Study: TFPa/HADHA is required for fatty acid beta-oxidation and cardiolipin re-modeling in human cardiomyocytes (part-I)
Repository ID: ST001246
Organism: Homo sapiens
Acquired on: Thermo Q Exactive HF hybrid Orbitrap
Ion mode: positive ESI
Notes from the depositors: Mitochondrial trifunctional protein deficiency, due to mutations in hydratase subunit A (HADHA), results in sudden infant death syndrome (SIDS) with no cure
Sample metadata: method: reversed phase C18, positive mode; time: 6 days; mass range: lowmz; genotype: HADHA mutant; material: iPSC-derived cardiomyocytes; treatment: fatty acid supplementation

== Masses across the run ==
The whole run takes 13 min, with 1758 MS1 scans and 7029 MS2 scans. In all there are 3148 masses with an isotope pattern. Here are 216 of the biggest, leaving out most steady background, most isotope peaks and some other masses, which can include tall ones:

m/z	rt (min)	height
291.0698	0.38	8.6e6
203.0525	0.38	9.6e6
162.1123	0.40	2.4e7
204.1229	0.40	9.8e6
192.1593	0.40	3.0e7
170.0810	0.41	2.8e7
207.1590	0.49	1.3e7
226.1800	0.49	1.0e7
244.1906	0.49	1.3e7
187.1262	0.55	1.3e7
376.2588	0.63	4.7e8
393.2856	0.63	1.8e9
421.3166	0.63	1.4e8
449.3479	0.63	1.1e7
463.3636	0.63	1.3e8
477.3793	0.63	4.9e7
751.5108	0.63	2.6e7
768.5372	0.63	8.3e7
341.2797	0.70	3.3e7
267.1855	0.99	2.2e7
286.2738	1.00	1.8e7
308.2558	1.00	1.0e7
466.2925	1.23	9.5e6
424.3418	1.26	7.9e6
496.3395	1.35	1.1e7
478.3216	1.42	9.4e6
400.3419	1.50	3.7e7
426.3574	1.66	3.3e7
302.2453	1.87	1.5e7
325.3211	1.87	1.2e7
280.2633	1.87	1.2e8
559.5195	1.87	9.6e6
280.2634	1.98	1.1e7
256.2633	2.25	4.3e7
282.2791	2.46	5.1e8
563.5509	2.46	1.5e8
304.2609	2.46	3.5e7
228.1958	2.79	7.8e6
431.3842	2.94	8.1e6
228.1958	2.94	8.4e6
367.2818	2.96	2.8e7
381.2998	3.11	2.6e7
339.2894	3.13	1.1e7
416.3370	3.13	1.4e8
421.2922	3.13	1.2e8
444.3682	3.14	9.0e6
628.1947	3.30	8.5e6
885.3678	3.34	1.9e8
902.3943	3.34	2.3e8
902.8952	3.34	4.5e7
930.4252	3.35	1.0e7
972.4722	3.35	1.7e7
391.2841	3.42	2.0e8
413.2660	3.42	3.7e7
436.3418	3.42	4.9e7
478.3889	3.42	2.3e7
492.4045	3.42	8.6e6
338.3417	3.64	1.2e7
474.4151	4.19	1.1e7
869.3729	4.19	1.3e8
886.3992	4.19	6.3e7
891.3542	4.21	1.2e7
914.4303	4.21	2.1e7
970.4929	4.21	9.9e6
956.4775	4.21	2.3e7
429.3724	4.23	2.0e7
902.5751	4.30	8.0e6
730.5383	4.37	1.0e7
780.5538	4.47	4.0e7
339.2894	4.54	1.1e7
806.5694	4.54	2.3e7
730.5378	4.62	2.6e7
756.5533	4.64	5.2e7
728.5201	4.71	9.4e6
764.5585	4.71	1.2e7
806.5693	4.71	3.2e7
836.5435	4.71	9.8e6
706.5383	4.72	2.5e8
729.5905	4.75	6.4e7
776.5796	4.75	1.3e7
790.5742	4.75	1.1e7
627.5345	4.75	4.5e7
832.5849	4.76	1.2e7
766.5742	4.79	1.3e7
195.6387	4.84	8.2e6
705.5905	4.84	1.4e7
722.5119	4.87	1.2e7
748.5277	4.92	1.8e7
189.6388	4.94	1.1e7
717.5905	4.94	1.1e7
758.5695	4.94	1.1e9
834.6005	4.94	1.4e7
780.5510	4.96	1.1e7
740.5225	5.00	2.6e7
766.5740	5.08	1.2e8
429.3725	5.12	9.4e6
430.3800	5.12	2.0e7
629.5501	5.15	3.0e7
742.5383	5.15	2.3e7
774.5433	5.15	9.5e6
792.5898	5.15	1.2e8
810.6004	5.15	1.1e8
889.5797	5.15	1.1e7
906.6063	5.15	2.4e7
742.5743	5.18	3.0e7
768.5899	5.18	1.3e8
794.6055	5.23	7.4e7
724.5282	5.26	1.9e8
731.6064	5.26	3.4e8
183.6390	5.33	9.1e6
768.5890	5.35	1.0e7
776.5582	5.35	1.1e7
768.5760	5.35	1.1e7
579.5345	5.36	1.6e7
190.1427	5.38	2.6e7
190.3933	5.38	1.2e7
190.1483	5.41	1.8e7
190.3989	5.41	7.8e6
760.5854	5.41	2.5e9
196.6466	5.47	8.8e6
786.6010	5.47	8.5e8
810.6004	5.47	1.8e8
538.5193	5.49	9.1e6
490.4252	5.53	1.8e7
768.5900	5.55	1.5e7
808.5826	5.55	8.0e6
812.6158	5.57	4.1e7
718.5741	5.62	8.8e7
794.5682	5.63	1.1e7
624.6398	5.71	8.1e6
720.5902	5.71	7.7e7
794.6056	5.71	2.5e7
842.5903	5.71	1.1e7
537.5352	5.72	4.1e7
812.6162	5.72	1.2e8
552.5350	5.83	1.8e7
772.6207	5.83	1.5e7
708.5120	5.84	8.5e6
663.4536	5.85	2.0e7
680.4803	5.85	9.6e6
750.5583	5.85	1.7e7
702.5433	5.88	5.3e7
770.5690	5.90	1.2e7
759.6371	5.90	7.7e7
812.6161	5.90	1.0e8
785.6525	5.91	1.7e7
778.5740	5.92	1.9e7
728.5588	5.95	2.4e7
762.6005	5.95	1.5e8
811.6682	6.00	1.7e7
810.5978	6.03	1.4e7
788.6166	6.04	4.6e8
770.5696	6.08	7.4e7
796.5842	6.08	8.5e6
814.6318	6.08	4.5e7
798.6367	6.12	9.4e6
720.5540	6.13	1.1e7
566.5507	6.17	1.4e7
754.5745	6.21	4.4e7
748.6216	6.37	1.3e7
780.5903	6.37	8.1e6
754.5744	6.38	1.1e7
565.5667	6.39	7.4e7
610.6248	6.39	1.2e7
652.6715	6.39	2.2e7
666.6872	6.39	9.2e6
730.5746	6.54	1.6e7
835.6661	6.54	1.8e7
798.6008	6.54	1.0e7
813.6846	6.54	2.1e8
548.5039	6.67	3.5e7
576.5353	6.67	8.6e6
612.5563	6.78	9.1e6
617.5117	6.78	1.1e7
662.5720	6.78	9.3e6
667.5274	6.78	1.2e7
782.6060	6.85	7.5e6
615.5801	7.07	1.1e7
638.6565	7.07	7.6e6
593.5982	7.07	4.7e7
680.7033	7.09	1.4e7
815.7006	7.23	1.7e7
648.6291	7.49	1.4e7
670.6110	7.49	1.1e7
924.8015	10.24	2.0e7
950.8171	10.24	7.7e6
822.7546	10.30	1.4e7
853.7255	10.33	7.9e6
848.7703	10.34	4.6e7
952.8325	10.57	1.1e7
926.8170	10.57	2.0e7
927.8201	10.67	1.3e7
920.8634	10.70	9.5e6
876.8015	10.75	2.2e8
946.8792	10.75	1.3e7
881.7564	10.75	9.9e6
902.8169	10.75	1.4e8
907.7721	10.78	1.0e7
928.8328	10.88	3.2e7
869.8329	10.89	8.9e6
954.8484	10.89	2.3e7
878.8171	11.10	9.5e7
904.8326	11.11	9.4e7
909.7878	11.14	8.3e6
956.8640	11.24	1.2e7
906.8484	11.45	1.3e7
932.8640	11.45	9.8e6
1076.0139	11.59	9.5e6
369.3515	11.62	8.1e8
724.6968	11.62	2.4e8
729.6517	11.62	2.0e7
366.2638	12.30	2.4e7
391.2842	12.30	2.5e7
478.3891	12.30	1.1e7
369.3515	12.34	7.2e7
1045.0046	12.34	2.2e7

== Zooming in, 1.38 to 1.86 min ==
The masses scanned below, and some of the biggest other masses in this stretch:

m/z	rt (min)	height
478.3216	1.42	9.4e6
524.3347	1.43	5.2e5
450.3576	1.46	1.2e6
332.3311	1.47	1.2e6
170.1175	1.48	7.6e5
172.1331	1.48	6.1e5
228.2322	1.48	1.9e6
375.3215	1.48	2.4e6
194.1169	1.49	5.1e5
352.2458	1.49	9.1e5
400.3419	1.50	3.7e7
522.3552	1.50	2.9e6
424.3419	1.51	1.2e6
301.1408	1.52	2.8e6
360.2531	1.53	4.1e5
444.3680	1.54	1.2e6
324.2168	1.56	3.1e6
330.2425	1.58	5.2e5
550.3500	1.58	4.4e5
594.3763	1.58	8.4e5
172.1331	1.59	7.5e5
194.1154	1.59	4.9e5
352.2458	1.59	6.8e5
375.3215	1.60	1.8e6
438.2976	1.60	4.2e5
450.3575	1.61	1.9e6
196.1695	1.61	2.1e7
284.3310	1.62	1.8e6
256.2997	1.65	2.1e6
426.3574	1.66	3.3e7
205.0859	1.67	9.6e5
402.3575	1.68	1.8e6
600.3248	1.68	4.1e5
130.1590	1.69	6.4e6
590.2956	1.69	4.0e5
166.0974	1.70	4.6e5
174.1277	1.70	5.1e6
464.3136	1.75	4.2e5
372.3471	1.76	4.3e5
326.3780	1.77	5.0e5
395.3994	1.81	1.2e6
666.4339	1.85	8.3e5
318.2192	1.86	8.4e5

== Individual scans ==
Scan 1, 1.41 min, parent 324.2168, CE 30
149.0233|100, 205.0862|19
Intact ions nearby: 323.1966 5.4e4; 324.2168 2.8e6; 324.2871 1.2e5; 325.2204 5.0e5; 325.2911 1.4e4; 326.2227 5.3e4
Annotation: Ion formula C18H30NO4+; adduct and structure open. Estimated probability 0.92.
Fragment ions: m/z 149.0233 C8H5O3+

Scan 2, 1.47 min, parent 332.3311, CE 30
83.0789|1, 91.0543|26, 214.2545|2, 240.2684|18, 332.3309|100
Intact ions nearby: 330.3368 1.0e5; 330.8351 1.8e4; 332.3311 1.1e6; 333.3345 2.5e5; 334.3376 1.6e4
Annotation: Benzyl-dimethyl-tetradecylammonium, CCCCCCCCCCCCCC[N+](C)(C)Cc1ccccc1 or a close isomer (C23H42N, [M]+). Estimated probability 0.97.
Fragment ions: m/z 332.3309 C23H42N+ (precursor); m/z 240.2684 C16H34N+; m/z 91.0543 C7H7+

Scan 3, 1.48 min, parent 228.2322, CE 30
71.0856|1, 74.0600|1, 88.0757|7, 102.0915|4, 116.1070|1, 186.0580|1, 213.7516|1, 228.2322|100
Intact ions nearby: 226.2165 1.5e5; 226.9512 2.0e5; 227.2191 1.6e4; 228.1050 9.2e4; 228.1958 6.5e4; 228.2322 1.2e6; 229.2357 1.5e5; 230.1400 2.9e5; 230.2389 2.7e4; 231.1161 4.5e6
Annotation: [M+H]+ of C14H29NO; probably Tetradecanamide, CCCCCCCCCCCCCC(N)=O or a near isomer. Estimated probability 0.88. Likely class: Fatty Acyls.
Fragment ions: m/z 228.2322 C14H30NO+ (precursor); m/z 116.1070 C6H14NO+; m/z 102.0915 C5H12NO+; m/z 88.0757 C4H10NO+; m/z 74.0600 C3H8NO+; m/z 71.0856 C5H11+

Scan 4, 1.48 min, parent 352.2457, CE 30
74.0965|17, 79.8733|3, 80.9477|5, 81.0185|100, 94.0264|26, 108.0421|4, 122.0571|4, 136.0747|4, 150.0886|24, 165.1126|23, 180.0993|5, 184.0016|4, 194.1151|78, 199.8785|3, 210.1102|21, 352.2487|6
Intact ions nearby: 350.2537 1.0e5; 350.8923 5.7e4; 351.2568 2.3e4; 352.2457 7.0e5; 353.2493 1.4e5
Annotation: Likely formula C18H35NO4 ([M+Na]+, ion C18H35NNaO4+). Estimated probability 0.77.
Fragment ions: m/z 352.2487 C18H35NNaO4+ (precursor); m/z 210.1102 C9H17NNaO3+; m/z 194.1151 C9H17NNaO2+; m/z 180.0993 C8H15NNaO2+; m/z 165.1126 C7H17O4+; m/z 150.0886 C7H13NNaO+; m/z 136.0747 C8H10NO+; m/z 94.0264 C3H5NNaO+; m/z 74.0965 C4H12N+
Ranked candidates for C18H35NO4 [M+Na]+: CCCCCCCCC1OOC(CCCCCCCC(N)=O)O1 (in silico), p=0.19; other, p=0.81

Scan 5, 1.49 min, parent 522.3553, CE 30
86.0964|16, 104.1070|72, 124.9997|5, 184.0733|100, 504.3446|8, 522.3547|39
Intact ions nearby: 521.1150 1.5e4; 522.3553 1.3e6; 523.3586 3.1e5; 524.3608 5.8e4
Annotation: lysophosphatidylcholine; LPC 18:1; C26H52NO7P; [M+H]+.
Fragment ions: m/z 522.3547 C26H53NO7P+ (precursor); m/z 504.3446 C26H51NO6P+; m/z 184.0733 C5H15NO4P+; m/z 124.9997 C2H6O4P+; m/z 104.1070 C5H14NO+; m/z 86.0964 C5H12N+

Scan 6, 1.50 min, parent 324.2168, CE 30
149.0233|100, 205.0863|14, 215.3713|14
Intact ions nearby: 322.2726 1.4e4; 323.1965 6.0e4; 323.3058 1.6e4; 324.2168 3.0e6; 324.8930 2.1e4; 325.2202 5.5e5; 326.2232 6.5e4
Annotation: Likely formula C18H26O4 ([M+NH4]+, ion C18H30NO4+). Estimated probability 0.98.
Fragment ions: m/z 149.0233 C8H5O3+
Ranked candidates for C18H26O4 [M+NH4]+: 1-O-butyl 2-O-hexyl benzene-1,2-dicarboxylate, CCCCCCOC(=O)c1ccccc1C(=O)OCCCC, p=0.18; other, p=0.82

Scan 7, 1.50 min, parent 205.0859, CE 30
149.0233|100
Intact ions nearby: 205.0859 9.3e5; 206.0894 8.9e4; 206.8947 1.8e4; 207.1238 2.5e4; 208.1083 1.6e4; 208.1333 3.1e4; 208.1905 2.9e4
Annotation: Ion formula C12H13O3+; adduct and structure open. May be an in-source fragment. Estimated probability 0.99.
Fragment ions: m/z 149.0233 C8H5O3+

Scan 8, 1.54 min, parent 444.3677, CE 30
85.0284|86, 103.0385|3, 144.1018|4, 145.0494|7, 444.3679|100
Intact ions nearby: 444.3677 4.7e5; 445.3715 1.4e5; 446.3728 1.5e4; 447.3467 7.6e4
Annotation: Lipid: CAR 18:0;O (C25H49NO5, [M+H]+).
Fragment ions: m/z 444.3679 C25H50NO5+ (precursor); m/z 145.0494 C6H9O4+; m/z 144.1018 C7H14NO2+; m/z 85.0284 C4H5O2+

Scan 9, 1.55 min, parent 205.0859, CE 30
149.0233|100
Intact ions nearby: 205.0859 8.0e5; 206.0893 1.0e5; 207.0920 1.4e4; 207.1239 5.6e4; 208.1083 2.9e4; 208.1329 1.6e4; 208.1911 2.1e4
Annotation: Ion formula C12H13O3+; adduct and structure open. Estimated probability 0.99.
Fragment ions: m/z 149.0233 C8H5O3+

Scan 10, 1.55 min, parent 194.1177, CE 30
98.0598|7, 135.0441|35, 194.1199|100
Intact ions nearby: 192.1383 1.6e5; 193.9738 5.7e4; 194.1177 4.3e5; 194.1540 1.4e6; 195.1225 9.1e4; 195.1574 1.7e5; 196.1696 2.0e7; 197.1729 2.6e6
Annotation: Ion formula C11H16NO2+; adduct and structure open. Estimated probability 0.99.
Fragment ions: m/z 194.1199 C11H16NO2+ (precursor); m/z 135.0441 C8H7O2+; m/z 98.0598 C5H8NO+

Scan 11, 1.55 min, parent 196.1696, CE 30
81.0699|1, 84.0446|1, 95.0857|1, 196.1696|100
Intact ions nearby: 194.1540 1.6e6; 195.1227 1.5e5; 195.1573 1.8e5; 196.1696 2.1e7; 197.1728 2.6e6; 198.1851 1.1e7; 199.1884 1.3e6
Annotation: Ion formula C12H22NO+; adduct and structure open. Estimated probability 1.00.
Fragment ions: m/z 196.1696 C12H22NO+ (precursor); m/z 95.0857 C7H11+; m/z 84.0446 C4H6NO+; m/z 81.0699 C6H9+

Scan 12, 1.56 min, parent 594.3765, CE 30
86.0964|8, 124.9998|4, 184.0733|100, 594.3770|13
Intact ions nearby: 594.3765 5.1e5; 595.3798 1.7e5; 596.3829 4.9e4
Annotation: A weak lead: PC 21:1;O, C29H56NO9P, [M+H]+. Estimated probability 0.54.
Fragment ions: m/z 594.3770 C29H57NO9P+ (precursor); m/z 184.0733 C5H15NO4P+; m/z 86.0964 C5H12N+

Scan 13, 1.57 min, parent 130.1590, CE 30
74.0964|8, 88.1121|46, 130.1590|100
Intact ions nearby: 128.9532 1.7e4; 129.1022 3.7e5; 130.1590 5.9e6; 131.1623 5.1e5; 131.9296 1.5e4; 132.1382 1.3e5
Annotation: Ion formula C8H20N+; adduct and structure open. Estimated probability 1.00.
Fragment ions: m/z 130.1590 C8H20N+ (precursor); m/z 88.1121 C5H14N+; m/z 74.0964 C4H12N+

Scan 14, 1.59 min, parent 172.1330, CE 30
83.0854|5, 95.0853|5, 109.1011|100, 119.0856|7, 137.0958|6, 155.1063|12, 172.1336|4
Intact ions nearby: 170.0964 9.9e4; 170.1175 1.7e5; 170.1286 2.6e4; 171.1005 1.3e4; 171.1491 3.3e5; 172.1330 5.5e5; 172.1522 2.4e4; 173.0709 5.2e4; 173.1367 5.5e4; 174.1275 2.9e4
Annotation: Likely formula C9H14O2 ([M+NH4]+, ion C9H18NO2+). Estimated probability 0.83.
Fragment ions: m/z 172.1336 C9H18NO2+ (precursor); m/z 155.1063 C9H15O2+; m/z 137.0958 C9H13O+; m/z 119.0856 C9H11+; m/z 109.1011 C8H13+; m/z 95.0853 C7H11+; m/z 83.0854 C6H11+

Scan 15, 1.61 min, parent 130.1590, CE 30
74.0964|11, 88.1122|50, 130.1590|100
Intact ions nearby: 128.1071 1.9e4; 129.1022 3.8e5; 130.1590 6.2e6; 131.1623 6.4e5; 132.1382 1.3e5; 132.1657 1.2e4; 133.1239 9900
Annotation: Ion formula C8H20N+; adduct and structure open. Estimated probability 1.00.
Fragment ions: m/z 130.1590 C8H20N+ (precursor); m/z 88.1122 C5H14N+; m/z 74.0964 C4H12N+

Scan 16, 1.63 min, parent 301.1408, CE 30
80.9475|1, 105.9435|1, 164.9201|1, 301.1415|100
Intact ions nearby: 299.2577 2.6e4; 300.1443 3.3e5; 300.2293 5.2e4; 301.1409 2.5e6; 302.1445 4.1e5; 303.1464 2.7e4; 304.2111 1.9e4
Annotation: Ion formula C16H22NaO4+; adduct and structure open. This ion alone may not settle the call.

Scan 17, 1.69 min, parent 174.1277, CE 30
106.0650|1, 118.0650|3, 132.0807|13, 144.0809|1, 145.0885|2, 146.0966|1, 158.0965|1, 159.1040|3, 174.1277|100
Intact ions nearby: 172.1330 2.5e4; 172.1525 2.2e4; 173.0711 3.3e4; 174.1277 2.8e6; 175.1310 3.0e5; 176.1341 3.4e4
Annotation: [M+H]+ of 2,2,4-Trimethyl-1,2-dihydroquinoline (C12H15N); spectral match. CC1(C)C=C(C)c2ccccc2N1.
Fragment ions: m/z 174.1277 C12H16N+ (precursor); m/z 159.1040 C11H13N+•; m/z 158.0965 C11H12N+; m/z 145.0885 C10H11N+•; m/z 144.0809 C10H10N+; m/z 132.0807 C9H10N+; m/z 118.0650 C8H8N+

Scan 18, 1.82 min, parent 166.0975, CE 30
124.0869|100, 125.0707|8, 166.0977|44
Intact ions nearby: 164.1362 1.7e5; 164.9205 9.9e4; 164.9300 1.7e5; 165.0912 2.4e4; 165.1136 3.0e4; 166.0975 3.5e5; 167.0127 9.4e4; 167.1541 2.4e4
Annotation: Likely formula C8H11N3O ([M+H]+, ion C8H12N3O+). Estimated probability 0.98.
Fragment ions: m/z 166.0977 C8H12N3O+ (precursor); m/z 125.0707 C6H9N2O+; m/z 124.0869 C6H10N3+

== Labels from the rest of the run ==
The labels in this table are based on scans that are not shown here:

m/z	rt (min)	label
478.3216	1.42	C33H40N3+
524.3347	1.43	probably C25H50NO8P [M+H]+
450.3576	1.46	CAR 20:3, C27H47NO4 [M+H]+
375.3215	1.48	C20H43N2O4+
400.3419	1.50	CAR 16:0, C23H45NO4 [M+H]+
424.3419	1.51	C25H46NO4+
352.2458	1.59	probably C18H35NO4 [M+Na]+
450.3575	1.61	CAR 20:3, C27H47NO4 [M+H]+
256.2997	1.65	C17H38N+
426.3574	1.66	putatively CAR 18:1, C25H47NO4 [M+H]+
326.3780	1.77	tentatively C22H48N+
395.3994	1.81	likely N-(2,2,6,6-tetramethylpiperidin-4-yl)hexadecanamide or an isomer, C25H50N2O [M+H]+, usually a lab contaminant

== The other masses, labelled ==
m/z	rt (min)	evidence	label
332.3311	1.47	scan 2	Benzyl-dimethyl-tetradecylammonium or an isomer, C23H42N [M]+, usually a lab contaminant
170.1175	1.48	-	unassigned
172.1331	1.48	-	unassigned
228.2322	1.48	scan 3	likely Tetradecanamide or an isomer, C14H29NO [M+H]+, usually a lab contaminant
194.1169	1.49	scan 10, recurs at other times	C11H16NO2+ (perhaps background, or a peak's tail)
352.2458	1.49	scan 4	probably C18H35NO4 [M+Na]+
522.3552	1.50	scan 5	LPC 18:1, C26H52NO7P [M+H]+
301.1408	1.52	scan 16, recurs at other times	probably C16H22NaO4+ (perhaps background, or a peak's tail)
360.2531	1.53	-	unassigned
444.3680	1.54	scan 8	CAR 18:0;O, C25H49NO5 [M+H]+
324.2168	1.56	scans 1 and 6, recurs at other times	probably C18H26O4 [M+NH4]+ (perhaps background, or a peak's tail)
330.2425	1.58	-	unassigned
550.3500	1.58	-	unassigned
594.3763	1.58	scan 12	tentatively PC 21:1;O, C29H56NO9P [M+H]+
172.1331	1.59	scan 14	probably C9H14O2 [M+NH4]+
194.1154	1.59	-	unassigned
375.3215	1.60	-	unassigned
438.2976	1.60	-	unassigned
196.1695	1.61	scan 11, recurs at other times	C12H22NO+ (perhaps background, or a peak's tail)
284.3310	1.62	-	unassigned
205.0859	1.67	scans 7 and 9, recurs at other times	C12H13O3+ (perhaps background, or a peak's tail)
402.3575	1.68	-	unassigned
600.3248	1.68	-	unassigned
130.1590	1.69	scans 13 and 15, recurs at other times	C8H20N+ (perhaps background, or a peak's tail)
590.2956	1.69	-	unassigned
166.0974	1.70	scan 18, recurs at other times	probably C8H11N3O [M+H]+ (perhaps background, or a peak's tail)
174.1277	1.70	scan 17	putatively 2,2,4-Trimethyl-1,2-dihydroquinoline, C12H15N [M+H]+, usually a lab contaminant
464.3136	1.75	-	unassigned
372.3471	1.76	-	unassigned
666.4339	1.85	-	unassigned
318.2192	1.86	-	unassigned